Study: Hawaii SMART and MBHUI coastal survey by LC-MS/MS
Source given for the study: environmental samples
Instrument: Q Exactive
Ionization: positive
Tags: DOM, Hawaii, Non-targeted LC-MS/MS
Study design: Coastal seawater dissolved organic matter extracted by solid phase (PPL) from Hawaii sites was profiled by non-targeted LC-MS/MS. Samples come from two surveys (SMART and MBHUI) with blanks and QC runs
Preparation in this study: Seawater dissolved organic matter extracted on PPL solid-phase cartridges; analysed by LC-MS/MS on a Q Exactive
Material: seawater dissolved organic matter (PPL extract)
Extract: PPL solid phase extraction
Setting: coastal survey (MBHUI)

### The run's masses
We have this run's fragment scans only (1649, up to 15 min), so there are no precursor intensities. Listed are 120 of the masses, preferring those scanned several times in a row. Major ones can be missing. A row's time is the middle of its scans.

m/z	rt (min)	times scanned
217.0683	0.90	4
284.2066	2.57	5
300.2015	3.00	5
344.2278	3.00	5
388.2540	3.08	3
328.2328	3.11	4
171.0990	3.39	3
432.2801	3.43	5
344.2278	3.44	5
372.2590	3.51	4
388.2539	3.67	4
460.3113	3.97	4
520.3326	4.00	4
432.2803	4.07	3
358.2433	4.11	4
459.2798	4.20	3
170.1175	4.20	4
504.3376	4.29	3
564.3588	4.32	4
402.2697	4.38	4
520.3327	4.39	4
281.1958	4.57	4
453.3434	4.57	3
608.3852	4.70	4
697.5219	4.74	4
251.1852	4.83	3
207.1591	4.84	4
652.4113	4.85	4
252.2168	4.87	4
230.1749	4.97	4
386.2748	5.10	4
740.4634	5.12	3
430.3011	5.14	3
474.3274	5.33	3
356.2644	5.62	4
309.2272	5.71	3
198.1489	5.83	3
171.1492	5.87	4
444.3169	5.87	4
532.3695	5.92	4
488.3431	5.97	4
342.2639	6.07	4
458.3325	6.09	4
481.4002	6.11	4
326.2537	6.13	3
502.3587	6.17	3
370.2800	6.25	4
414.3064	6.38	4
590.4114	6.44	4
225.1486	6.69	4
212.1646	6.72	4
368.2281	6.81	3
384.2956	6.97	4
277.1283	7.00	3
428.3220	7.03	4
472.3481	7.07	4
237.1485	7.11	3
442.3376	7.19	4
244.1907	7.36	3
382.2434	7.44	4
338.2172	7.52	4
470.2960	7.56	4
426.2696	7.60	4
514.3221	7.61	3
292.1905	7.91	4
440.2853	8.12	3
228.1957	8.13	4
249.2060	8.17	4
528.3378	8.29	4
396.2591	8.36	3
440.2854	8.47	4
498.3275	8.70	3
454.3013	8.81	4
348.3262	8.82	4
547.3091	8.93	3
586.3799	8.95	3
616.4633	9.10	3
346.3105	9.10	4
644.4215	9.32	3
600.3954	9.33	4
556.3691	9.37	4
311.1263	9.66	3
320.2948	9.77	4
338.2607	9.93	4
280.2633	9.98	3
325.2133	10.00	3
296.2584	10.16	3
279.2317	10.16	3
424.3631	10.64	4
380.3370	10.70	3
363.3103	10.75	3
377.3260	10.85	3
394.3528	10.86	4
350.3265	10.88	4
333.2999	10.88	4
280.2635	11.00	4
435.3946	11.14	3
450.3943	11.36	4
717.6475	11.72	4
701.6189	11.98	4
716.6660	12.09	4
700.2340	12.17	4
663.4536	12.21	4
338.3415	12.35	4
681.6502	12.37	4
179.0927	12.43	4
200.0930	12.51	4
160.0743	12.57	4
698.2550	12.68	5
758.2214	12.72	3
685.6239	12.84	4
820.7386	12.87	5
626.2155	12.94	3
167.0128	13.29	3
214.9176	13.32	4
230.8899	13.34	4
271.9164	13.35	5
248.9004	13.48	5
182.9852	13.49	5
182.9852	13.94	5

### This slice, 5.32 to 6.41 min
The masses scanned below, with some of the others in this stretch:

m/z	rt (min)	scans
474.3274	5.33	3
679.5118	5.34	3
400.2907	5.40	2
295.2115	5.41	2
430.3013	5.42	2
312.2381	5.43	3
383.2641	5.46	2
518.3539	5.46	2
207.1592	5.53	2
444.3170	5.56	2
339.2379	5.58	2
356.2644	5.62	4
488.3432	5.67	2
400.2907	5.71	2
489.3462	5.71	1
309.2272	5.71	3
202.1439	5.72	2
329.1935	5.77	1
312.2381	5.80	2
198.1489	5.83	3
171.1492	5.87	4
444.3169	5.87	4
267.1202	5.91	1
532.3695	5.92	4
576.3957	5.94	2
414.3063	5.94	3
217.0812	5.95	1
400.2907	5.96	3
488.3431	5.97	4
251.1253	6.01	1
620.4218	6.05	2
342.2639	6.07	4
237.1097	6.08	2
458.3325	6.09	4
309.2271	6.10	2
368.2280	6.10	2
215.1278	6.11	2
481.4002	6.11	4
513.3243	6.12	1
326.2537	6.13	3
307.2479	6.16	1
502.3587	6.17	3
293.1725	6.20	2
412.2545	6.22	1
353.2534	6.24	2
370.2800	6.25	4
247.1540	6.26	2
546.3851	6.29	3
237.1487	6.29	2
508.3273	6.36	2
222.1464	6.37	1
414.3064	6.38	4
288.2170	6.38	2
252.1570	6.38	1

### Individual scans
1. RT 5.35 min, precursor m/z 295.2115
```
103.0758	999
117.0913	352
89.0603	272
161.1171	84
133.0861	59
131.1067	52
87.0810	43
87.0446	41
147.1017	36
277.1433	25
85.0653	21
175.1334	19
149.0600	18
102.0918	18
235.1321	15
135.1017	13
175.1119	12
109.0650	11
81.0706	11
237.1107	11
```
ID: Ion C14H31O6+, likely [M+H]+ of C14H30O6; structure open. Class: Organooxygen compounds.
Peak assignments:
161.1171 C8H17O3+
133.0861 C6H13O3+
131.1067 C7H15O2+
117.0913 C6H13O2+
103.0758 C5H11O2+
89.0603 C4H9O2+
87.0810 C5H11O+
87.0446 C4H7O2+

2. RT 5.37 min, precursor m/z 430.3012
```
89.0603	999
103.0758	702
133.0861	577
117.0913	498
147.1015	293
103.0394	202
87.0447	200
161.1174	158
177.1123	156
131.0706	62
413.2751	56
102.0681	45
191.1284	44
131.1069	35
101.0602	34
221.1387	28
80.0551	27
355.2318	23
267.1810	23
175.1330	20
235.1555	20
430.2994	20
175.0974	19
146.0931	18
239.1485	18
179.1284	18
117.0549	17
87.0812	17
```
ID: Ion C19H44NO9+, likely [M+NH4]+ of C19H40O9; structure open. Class: Organooxygen compounds.
Peak assignments:
430.2994 precursor
413.2751 C19H41O9+ (loss of NH3)
191.1284 C9H19O4+
177.1123 C8H17O4+
161.1174 C8H17O3+
147.1015 C7H15O3+
133.0861 C6H13O3+
131.0706 C6H11O3+
117.0913 C6H13O2+
103.0758 C5H11O2+
103.0394 C4H7O3+
89.0603 C4H9O2+
87.0447 C4H7O2+

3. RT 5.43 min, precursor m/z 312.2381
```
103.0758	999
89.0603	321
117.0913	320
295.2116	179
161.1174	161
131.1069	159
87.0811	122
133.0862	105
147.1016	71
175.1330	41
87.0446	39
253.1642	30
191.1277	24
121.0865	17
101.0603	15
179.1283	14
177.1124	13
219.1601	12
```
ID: Elutes with scan 1, and the two masses fit one molecule, C14H30O6, as [M+H]+ there and [M+NH4]+ here. That would make the ion C14H34NO6+.
Peak assignments:
295.2116 C14H31O6+ (loss of NH3)
161.1174 C8H17O3+
147.1016 C7H15O3+
133.0862 C6H13O3+
131.1069 C7H15O2+
117.0913 C6H13O2+
103.0758 C5H11O2+
89.0603 C4H9O2+
87.0811 C5H11O+
Chance of each structure for C14H30O6 [M+NH4]+:
OCCCOCCCOCCCOCCOCCCO (in silico): 10%
OCCCOCCCOCCCOCCCOCCO (in silico): 3%
something else: 87%

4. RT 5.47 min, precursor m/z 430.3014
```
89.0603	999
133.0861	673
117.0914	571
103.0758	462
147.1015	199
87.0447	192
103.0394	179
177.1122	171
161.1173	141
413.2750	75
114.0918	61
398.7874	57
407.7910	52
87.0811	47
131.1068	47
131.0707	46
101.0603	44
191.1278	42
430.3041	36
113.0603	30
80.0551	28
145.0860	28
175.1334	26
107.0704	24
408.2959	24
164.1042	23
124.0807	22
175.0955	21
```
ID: Ion C19H44NO9+, likely [M+NH4]+ of C19H40O9; structure open. Class: Organooxygen compounds.
Peak assignments:
430.3041 precursor
413.2750 C19H41O9+ (loss of NH3)
191.1278 C9H19O4+
177.1122 C8H17O4+
161.1173 C8H17O3+
147.1015 C7H15O3+
133.0861 C6H13O3+
131.1068 C7H15O2+
131.0707 C6H11O3+
117.0914 C6H13O2+
103.0758 C5H11O2+
103.0394 C4H7O3+
101.0603 C5H9O2+
89.0603 C4H9O2+
87.0811 C5H11O+
87.0447 C4H7O2+

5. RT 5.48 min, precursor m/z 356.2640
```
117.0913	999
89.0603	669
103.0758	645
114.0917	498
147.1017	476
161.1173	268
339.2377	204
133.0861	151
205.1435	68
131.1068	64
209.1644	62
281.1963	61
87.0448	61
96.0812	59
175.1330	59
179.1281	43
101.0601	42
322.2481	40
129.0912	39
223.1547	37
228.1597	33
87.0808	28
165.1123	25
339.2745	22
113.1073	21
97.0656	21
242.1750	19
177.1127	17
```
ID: Composition C16H38NO7+; not identified further. Class: Organooxygen compounds.
Peak assignments:
339.2377 C16H35O7+ (loss of NH3)
281.1963 C13H29O6+ (loss of C3H9NO)
179.1281 C8H19O4+
175.1330 C9H19O3+
161.1173 C8H17O3+
147.1017 C7H15O3+
133.0861 C6H13O3+
131.1068 C7H15O2+
117.0913 C6H13O2+
103.0758 C5H11O2+
101.0601 C5H9O2+
89.0603 C4H9O2+
87.0448 C4H7O2+

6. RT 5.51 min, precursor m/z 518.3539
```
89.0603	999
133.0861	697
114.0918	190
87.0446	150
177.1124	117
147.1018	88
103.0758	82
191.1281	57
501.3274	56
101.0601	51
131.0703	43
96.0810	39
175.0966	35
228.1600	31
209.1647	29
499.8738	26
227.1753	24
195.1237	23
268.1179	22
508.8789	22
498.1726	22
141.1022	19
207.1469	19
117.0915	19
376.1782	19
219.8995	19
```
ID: Ion C23H52NO11+, likely [M+NH4]+ of C23H48O11; structure open. Class: Organooxygen compounds.
Peak assignments:
501.3274 C23H49O11+ (loss of NH3)
191.1281 C9H19O4+
177.1124 C8H17O4+
147.1018 C7H15O3+
133.0861 C6H13O3+
131.0703 C6H11O3+
103.0758 C5H11O2+
101.0601 C5H9O2+
89.0603 C4H9O2+
87.0446 C4H7O2+

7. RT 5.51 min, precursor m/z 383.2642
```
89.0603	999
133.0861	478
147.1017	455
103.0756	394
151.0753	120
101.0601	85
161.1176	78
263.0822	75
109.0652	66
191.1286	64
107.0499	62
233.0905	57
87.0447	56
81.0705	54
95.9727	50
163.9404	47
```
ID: Composition C18H39O8+; not identified further. Class: Organooxygen compounds.
Peak assignments:
191.1286 C9H19O4+
161.1176 C8H17O3+
151.0753 C9H11O2+
147.1017 C7H15O3+
133.0861 C6H13O3+
109.0652 C7H9O+
107.0499 C7H7O+
103.0756 C5H11O2+
101.0601 C5H9O2+
89.0603 C4H9O2+
87.0447 C4H7O2+
81.0705 C6H9+

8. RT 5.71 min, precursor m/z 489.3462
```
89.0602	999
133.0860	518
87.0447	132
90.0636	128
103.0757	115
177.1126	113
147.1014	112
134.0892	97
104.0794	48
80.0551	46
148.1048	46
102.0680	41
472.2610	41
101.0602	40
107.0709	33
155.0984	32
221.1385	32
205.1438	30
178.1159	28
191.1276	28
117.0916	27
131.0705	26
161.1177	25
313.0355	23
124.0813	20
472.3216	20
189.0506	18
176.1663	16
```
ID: Ion C22H50NO10+, likely [M+NH4]+ of C22H46O10; structure open. Class: Organooxygen compounds. What was isolated is the M+1 isotope of that ion.

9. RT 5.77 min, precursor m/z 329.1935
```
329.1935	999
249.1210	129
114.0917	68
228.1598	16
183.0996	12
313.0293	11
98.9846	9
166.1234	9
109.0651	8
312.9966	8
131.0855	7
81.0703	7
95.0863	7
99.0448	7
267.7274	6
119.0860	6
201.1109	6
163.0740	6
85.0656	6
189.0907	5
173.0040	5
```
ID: Tentative composition C15H30NaO6+. This ion alone may not settle the call.

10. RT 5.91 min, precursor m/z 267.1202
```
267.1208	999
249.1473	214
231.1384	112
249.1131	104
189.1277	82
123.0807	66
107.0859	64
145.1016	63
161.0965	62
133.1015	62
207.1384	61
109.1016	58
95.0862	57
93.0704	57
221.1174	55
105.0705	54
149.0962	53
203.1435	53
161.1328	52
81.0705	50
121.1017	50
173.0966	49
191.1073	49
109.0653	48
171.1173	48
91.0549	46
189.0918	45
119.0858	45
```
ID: Tentative composition C12H20NaO5+. The call may need more than this one scan.
Peak assignments:
267.1208 precursor
191.1073 C12H15O2+
189.0918 C12H13O2+
173.0966 C12H13O+
161.0965 C11H13O+
149.0962 C10H13O+
145.1016 C11H13+
133.1015 C10H13+
123.0807 C8H11O+
121.1017 C9H13+
119.0858 C9H11+
109.1016 C8H13+
109.0653 C7H9O+
107.0859 C8H11+
105.0705 C8H9+
95.0862 C7H11+
93.0704 C7H9+
91.0549 C7H7+
81.0705 C6H9+

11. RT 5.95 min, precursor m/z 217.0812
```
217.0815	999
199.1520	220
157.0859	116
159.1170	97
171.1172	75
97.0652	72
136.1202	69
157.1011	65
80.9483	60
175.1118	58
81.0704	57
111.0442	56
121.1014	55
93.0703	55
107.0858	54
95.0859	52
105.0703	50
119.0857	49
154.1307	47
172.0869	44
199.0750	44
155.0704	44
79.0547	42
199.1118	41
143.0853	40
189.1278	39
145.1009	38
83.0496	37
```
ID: Low-mass fragments fit 157.1011 C12H13+, 111.0442 C6H7O2+, 105.0703 C8H9+, 83.0496 C5H7O+, 79.0547 C6H7+.

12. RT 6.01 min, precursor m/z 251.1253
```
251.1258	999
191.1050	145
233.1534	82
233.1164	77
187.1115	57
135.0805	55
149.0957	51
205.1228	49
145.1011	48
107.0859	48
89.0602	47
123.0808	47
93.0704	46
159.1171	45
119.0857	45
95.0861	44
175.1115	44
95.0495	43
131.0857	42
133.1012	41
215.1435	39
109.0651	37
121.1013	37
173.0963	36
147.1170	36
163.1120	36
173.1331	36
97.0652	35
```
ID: Ion C12H20NaO4+, likely [M+Na]+ of C12H20O4; structure open.
Peak assignments:
251.1258 precursor
233.1164 C12H18NaO3+ (loss of H2O)
191.1050 C10H16NaO2+ (loss of C2H4O2)
175.1115 C12H15O+
173.0963 C12H13O+
163.1120 C11H15O+
159.1171 C12H15+
149.0957 C10H13O+
147.1170 C11H15+
145.1011 C11H13+
135.0805 C9H11O+
133.1012 C10H13+
131.0857 C10H11+
123.0808 C8H11O+
121.1013 C9H13+
119.0857 C9H11+
109.0651 C7H9O+
107.0859 C8H11+
97.0652 C6H9O+
95.0861 C7H11+
95.0495 C6H7O+
93.0704 C7H9+
89.0602 C4H9O2+

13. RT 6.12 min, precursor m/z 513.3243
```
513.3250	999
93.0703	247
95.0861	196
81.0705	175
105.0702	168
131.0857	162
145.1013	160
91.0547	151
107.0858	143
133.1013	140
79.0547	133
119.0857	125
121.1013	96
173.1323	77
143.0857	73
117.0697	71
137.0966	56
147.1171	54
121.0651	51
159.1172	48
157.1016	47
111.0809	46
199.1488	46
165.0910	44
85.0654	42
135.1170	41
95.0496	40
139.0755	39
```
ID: Candidate ion formulas, none certain: C28H49O6S+, score 0.85. The first would be C28H48O6S as [M+H]+. If C28H49O6S+: fragment formulas: 199.1488 C15H19+, 173.1323 C13H17+, 165.0910 C10H13O2+, 159.1172 C12H15+, 157.1016 C12H13+, 147.1171 C11H15+, 145.1013 C11H13+, 143.0857 C11H11+, 139.0755 C8H11O2+, 137.0966 C9H13O+, 135.1170 C10H15+, 133.1013 C10H13+, 131.0857 C10H11+, 121.1013 C9H13+, 121.0651 C8H9O+, 119.0857 C9H11+, 117.0697 C9H9+, 111.0809 C7H11O+, 107.0858 C8H11+, 105.0702 C8H9+, 95.0861 C7H11+, 95.0496 C6H7O+, 93.0703 C7H9+, 91.0547 C7H7+, 85.0654 C5H9O+, 81.0705 C6H9+, 79.0547 C6H7+.

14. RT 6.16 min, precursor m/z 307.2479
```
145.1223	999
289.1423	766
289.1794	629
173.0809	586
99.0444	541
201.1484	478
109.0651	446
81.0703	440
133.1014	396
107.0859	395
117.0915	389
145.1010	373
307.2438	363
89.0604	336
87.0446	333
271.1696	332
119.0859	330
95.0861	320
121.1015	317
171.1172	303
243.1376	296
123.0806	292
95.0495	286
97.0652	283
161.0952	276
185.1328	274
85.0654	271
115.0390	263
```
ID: Tentative composition C16H35O5+.
Peak assignments:
145.1223 C8H17O2+
145.1010 C11H13+
133.1014 C10H13+
123.0806 C8H11O+
121.1015 C9H13+
119.0859 C9H11+
117.0915 C6H13O2+
115.0390 C5H7O3+
109.0651 C7H9O+
107.0859 C8H11+
99.0444 C5H7O2+
97.0652 C6H9O+
95.0861 C7H11+
95.0495 C6H7O+
89.0604 C4H9O2+
87.0446 C4H7O2+
85.0654 C5H9O+
81.0703 C6H9+
Chance of each structure for C16H34O5 [M+H]+:
CCCCCCCCOCCOCCOCCOCCO: 18%
something else: 82%

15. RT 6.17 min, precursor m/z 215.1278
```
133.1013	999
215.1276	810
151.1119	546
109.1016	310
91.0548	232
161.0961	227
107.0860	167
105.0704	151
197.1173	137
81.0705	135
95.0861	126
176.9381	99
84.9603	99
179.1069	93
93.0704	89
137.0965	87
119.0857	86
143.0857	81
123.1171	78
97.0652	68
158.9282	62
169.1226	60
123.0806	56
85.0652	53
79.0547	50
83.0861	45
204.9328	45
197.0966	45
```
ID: Tentatively the lipid FA 11:2;O2 (C11H18O4, [M+H]+).
Peak assignments:
215.1276 precursor
197.1173 C11H17O3+ (loss of H2O)
179.1069 C11H15O2+ (loss of 2 H2O)
169.1226 C10H17O2+ (loss of CH2O2)
161.0961 C11H13O+ (loss of 3 H2O)
151.1119 C10H15O+ (loss of CH2O2 + H2O)
143.0857 C11H11+
137.0965 C9H13O+ (loss of C2H6O3)
133.1013 C10H13+
123.1171 C9H15+ (loss of C2H4O4)
123.0806 C8H11O+ (loss of C3H8O3)
119.0857 C9H11+
109.1016 C8H13+
107.0860 C8H11+
105.0704 C8H9+
97.0652 C6H9O+
95.0861 C7H11+
93.0704 C7H9+
91.0548 C7H7+
85.0652 C5H9O+
83.0861 C6H11+
81.0705 C6H9+
79.0547 C6H7+

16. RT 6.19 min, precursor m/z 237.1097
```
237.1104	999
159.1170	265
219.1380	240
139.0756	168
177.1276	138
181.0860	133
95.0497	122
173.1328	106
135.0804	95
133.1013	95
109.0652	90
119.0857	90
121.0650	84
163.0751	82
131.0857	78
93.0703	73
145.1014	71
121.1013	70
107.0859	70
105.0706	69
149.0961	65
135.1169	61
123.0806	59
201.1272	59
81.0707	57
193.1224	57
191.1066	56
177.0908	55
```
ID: Comes out with scan 15, and together they fit one molecule, C11H18O4, as [M+H]+ there and [M+Na]+ here. So this ion is probably C11H18NaO4+.
Peak assignments:
237.1104 precursor
181.0860 C10H13O3+
177.0908 C11H13O2+
163.0751 C10H11O2+
149.0961 C10H13O+
145.1014 C11H13+
139.0756 C8H11O2+ (loss of C3H7NaO2)
135.1169 C10H15+
135.0804 C9H11O+
133.1013 C10H13+
131.0857 C10H11+
123.0806 C8H11O+
121.1013 C9H13+
121.0650 C8H9O+
119.0857 C9H11+
109.0652 C7H9O+
107.0859 C8H11+
105.0706 C8H9+
95.0497 C6H7O+
93.0703 C7H9+
81.0707 C6H9+

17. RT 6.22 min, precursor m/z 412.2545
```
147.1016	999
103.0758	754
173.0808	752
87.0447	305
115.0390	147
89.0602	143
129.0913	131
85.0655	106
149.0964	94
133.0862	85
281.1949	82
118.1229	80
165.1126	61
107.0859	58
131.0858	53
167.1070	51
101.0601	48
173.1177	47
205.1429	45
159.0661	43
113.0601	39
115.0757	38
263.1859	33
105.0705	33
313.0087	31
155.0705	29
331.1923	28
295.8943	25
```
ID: Ion C18H38NO9+, likely [M+NH4]+ of C18H34O9; structure open. A better scan would help confirm this.
Peak assignments:
173.1177 C9H17O3+
173.0808 C8H13O4+
167.1070 C10H15O2+
165.1126 C7H17O4+
159.0661 C7H11O4+
149.0964 C10H13O+
147.1016 C7H15O3+
133.0862 C6H13O3+
131.0858 C10H11+
129.0913 C7H13O2+
115.0390 C5H7O3+
107.0859 C8H11+
103.0758 C5H11O2+
101.0601 C5H9O2+
89.0602 C4H9O2+
87.0447 C4H7O2+
85.0655 C5H9O+

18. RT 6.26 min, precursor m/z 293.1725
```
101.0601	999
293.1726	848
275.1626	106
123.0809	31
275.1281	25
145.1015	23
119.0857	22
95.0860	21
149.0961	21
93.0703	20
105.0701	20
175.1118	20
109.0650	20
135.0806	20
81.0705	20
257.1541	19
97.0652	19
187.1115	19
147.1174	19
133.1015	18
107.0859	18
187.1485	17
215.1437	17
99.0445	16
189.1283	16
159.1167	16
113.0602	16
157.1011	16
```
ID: Ion C15H26NaO4+, likely [M+Na]+ of C15H26O4; structure open.
Peak assignments:
293.1726 precursor
275.1626 C15H24NaO3+ (loss of H2O)
101.0601 C5H9O2+

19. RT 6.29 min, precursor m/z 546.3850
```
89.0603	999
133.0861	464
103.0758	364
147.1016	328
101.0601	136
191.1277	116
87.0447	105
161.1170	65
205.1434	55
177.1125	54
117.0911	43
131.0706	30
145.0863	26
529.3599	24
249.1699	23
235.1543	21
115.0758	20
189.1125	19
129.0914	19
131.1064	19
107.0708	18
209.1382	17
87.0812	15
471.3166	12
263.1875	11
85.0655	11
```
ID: Tentative composition C25H56NO11+. Class: Organooxygen compounds.
Peak assignments:
205.1434 C10H21O4+
191.1277 C9H19O4+
177.1125 C8H17O4+
161.1170 C8H17O3+
147.1016 C7H15O3+
133.0861 C6H13O3+
117.0911 C6H13O2+
103.0758 C5H11O2+
101.0601 C5H9O2+
89.0603 C4H9O2+
87.0447 C4H7O2+
Chance of each structure for C25H52O11 [M+NH4]+:
CCCCOCCOCCOCCOCCOCCOCCOCCOCCOCCOCCOC: 24%
something else: 76%

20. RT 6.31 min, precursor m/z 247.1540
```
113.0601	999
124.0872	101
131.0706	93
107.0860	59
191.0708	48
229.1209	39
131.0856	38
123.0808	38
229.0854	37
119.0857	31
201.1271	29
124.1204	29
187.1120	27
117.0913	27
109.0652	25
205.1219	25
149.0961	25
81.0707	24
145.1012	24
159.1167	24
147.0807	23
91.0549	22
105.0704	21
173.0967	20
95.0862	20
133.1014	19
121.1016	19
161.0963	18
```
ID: Ion C12H23O5+, likely [M+H]+ of C12H22O5; structure open.
Peak assignments:
131.0706 C6H11O3+
113.0601 C6H9O2+
107.0860 C8H11+

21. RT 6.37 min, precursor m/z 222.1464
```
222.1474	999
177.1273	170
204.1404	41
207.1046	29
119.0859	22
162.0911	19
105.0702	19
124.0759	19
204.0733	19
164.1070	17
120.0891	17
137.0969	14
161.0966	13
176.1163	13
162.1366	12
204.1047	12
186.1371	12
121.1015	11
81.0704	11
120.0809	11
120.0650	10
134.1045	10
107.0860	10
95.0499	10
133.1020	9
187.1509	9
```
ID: Composition C11H21NNaO2+; not identified further. This ion alone may not settle the call.

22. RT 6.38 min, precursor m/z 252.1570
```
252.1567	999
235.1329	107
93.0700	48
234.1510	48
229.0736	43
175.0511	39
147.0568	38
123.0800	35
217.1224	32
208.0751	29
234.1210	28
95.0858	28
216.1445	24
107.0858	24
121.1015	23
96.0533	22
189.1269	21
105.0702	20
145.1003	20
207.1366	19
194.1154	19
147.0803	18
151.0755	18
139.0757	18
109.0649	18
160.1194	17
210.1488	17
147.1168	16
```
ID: Composition C12H23NNaO3+; not identified further. This ion alone may not settle the call.

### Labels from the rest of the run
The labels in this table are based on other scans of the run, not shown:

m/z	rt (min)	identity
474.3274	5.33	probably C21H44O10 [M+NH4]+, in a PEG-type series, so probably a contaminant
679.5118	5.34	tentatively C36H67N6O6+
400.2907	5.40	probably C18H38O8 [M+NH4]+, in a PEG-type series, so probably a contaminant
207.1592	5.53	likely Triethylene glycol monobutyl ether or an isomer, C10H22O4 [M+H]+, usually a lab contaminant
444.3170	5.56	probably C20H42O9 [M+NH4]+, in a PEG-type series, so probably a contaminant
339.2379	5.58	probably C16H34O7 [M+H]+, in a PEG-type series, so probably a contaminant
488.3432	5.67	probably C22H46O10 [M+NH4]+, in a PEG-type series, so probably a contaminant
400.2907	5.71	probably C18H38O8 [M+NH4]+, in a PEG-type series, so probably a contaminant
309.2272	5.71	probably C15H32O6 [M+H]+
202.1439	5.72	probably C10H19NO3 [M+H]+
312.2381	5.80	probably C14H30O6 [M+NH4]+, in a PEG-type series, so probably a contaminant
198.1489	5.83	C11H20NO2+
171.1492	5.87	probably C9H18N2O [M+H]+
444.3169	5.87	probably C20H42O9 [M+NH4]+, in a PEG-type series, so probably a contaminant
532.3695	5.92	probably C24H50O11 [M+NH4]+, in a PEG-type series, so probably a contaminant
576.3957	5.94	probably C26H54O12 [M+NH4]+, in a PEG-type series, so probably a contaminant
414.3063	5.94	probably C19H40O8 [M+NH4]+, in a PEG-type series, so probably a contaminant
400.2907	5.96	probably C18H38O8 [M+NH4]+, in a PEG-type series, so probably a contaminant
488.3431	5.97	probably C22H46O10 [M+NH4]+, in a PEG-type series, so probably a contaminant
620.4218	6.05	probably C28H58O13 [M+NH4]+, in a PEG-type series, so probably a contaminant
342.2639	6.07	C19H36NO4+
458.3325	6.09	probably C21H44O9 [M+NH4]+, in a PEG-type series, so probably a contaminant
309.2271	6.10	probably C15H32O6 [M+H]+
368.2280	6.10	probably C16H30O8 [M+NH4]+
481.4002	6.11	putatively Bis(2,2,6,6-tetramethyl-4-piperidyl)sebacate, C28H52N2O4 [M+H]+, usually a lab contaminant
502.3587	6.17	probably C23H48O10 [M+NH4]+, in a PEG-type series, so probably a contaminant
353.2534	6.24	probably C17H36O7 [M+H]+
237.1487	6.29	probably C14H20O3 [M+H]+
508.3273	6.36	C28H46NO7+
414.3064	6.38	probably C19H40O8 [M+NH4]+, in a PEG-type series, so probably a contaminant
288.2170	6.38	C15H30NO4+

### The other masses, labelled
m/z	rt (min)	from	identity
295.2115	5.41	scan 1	probably C14H30O6 [M+H]+, in a PEG-type series, so probably a contaminant
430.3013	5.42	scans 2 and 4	probably C19H40O9 [M+NH4]+, in a PEG-type series, so probably a contaminant
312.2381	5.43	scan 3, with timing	probably [M+NH4]+ of the molecule that gives 295.2115 (C14H30O6), in a PEG-type series, so probably a contaminant
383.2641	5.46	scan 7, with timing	probably [M+H]+ of the molecule that gives 400.2907 (C18H38O8), in a PEG-type series, so probably a contaminant
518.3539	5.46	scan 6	probably C23H48O11 [M+NH4]+, in a PEG-type series, so probably a contaminant
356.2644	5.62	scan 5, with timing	probably [M+NH4]+ of the molecule that gives 339.2379 (C16H34O7), in a PEG-type series, so probably a contaminant
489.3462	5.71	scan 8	perhaps an isotope peak of C22H50NO10+
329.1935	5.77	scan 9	tentatively C15H30NaO6+
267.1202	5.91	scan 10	tentatively C12H20NaO5+
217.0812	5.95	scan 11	unlabelled
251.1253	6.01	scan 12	probably C12H20O4 [M+Na]+
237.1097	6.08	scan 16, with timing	probably [M+Na]+ of the molecule that gives 215.1278 (tentatively FA 11:2;O2)
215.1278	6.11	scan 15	tentatively FA 11:2;O2, C11H18O4 [M+H]+
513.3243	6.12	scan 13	unlabelled
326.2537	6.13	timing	probably [M+NH4]+ of the molecule that gives 309.2271 (C15H32O6)
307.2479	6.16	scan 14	tentatively C16H35O5+
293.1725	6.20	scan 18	probably C15H26O4 [M+Na]+
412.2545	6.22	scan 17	probably C18H34O9 [M+NH4]+
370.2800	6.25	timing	probably [M+NH4]+ of the molecule that gives 353.2534 (C17H36O7)
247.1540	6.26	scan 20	probably C12H22O5 [M+H]+
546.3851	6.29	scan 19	tentatively C25H56NO11+, in a PEG-type series, so probably a contaminant
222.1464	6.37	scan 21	probably C11H21NNaO2+
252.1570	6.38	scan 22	probably C12H23NNaO3+

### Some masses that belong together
- At 5.40 min, 2 masses probably come from one molecule, C18H38O8, in a PEG-type series, so probably a contaminant: 400.2907 [M+NH4]+ and 383.2641 [M+H]+.
- At 5.41 min, 2 masses probably come from one molecule, C14H30O6, in a PEG-type series, so probably a contaminant: 295.2115 [M+H]+ and 312.2381 [M+NH4]+.
- At 5.58 min, 2 masses probably come from one molecule, C16H34O7, in a PEG-type series, so probably a contaminant: 339.2379 [M+H]+ and 356.2644 [M+NH4]+.
- At 6.10 min, 2 masses probably come from one molecule, C15H32O6: 309.2271 [M+H]+ and 326.2537 [M+NH4]+.
- At 6.11 min, 2 masses probably come from one molecule, tentatively FA 11:2;O2 (C11H18O4): 215.1278 [M+H]+ and 237.1097 [M+Na]+.
- At 6.24 min, 2 masses probably come from one molecule, C17H36O7: 353.2534 [M+H]+ and 370.2800 [M+NH4]+.